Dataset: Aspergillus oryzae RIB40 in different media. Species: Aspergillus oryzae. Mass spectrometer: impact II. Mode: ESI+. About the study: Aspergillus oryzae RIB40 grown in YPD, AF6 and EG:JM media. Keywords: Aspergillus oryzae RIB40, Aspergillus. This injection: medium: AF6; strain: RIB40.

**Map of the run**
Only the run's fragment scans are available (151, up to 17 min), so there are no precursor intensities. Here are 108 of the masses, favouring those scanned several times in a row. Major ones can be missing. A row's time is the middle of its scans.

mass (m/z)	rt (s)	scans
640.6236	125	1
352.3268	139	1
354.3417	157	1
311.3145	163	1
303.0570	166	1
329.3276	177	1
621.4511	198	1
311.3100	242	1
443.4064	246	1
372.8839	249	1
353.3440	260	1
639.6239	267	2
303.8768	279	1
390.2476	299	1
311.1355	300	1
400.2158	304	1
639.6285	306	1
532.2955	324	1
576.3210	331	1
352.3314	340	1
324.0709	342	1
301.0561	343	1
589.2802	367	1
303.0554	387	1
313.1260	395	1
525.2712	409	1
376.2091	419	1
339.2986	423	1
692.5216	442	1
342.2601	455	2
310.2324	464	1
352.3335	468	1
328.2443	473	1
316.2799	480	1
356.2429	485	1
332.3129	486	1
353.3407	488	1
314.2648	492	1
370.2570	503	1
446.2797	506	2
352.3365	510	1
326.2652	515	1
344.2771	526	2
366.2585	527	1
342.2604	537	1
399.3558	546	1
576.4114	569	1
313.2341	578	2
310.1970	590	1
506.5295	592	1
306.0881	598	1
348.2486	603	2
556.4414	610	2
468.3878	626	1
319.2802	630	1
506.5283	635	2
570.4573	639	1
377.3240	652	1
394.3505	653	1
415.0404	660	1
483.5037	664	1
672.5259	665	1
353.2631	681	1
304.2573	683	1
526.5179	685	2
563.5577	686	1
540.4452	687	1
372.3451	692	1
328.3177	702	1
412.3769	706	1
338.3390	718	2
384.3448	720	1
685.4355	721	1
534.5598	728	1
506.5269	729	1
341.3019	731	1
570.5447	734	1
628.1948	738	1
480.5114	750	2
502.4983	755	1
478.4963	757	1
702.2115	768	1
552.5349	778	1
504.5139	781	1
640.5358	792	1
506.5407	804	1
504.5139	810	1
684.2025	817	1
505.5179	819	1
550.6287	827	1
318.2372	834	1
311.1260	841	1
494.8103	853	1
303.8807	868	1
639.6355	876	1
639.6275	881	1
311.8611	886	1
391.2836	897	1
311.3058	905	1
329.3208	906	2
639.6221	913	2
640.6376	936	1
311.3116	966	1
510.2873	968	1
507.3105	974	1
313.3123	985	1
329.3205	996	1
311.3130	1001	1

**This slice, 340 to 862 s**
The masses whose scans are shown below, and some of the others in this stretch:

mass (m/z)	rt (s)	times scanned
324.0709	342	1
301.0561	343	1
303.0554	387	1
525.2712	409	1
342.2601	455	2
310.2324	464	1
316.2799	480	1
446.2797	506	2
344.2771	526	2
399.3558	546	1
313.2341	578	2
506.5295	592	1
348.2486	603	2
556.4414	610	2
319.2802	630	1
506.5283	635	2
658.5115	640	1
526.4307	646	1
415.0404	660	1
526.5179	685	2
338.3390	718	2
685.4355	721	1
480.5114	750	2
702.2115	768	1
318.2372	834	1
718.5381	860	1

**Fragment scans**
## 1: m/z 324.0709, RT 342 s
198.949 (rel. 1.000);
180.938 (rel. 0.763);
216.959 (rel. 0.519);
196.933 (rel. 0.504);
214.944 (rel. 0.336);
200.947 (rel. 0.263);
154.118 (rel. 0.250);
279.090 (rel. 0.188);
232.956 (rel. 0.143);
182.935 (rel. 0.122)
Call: Reads as inorganic or metal-containing ion.

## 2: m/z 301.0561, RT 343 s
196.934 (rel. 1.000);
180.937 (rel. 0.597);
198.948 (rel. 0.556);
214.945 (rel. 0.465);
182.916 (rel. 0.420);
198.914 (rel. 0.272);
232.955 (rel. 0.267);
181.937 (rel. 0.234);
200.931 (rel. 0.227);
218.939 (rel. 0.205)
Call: Reads as inorganic or metal-containing ion.

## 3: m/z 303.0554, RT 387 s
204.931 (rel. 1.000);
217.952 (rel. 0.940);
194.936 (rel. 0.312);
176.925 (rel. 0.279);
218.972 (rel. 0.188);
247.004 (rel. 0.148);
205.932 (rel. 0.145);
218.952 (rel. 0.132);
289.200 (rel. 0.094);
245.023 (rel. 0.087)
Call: Reads as inorganic or metal-containing ion.

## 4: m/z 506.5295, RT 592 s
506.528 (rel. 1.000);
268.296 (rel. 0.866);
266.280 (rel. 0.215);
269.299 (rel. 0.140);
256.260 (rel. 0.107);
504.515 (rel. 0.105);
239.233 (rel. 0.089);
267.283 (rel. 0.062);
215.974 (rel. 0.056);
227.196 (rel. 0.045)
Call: Best ion formula, uncertain: C34H68NO+. Some main peaks are unassigned, so the spectrum may be mixed.

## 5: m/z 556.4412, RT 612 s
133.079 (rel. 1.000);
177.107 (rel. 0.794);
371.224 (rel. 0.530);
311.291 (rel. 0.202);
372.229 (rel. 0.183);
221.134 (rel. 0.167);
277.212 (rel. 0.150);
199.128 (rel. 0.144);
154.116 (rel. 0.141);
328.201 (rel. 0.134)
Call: Best ion formula, uncertain: C28H62NO9+. This scan alone may not settle the call. Some main peaks are unassigned, so the spectrum may be mixed.

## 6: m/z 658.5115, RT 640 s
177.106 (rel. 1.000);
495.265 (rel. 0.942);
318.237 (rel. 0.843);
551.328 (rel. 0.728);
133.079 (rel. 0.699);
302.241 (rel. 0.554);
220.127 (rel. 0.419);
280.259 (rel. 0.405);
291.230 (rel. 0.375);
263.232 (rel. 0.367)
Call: Best ion formula, uncertain: C33H72NO11+. This spectrum alone may not be enough to confirm it. Some main peaks are unassigned, so the spectrum may be mixed.

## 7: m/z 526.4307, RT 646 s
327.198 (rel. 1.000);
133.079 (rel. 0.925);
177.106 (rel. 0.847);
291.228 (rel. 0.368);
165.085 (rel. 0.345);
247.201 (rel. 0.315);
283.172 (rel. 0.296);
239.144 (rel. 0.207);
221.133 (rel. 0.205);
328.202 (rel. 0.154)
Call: Composition C27H60NO8+; not identified further. This scan alone may not settle the call. Some main peaks are unassigned, so the spectrum may be mixed.

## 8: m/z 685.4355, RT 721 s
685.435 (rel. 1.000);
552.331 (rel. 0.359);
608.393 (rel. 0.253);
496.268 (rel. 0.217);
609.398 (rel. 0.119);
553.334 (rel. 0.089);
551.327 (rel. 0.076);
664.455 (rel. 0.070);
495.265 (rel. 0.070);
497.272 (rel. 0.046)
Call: Ion C42H63NaO4P+, likely [M+Na]+ of C42H63O4P; structure open.

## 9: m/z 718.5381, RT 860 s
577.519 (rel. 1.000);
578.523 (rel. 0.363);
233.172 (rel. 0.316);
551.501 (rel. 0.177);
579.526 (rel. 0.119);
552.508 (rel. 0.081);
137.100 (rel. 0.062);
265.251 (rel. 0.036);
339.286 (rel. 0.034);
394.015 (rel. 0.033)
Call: Fragment formulas: 577.519 C37H69O4+, 551.501 C35H67O4+. Composition C39H77NO8P+; not identified further. Likely class: Glycerophospholipids.

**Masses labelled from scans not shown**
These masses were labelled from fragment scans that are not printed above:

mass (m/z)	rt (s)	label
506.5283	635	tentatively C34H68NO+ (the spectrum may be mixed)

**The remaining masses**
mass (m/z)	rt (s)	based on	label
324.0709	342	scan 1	probably an inorganic or metal-containing ion
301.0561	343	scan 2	probably an inorganic or metal-containing ion
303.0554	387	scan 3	probably an inorganic or metal-containing ion
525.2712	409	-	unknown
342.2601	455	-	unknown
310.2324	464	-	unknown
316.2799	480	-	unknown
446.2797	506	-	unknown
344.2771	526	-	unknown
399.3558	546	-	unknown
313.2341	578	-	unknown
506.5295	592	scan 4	tentatively C34H68NO+ (the spectrum may be mixed)
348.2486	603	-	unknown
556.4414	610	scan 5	tentatively C28H62NO9+ (the spectrum may be mixed)
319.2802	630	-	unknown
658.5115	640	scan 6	tentatively C33H72NO11+ (the spectrum may be mixed)
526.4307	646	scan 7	probably C27H60NO8+ (the spectrum may be mixed)
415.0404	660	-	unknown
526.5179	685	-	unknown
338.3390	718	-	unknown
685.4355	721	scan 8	probably C42H63O4P [M+Na]+
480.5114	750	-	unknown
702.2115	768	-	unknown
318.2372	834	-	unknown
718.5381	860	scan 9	C39H77NO8P+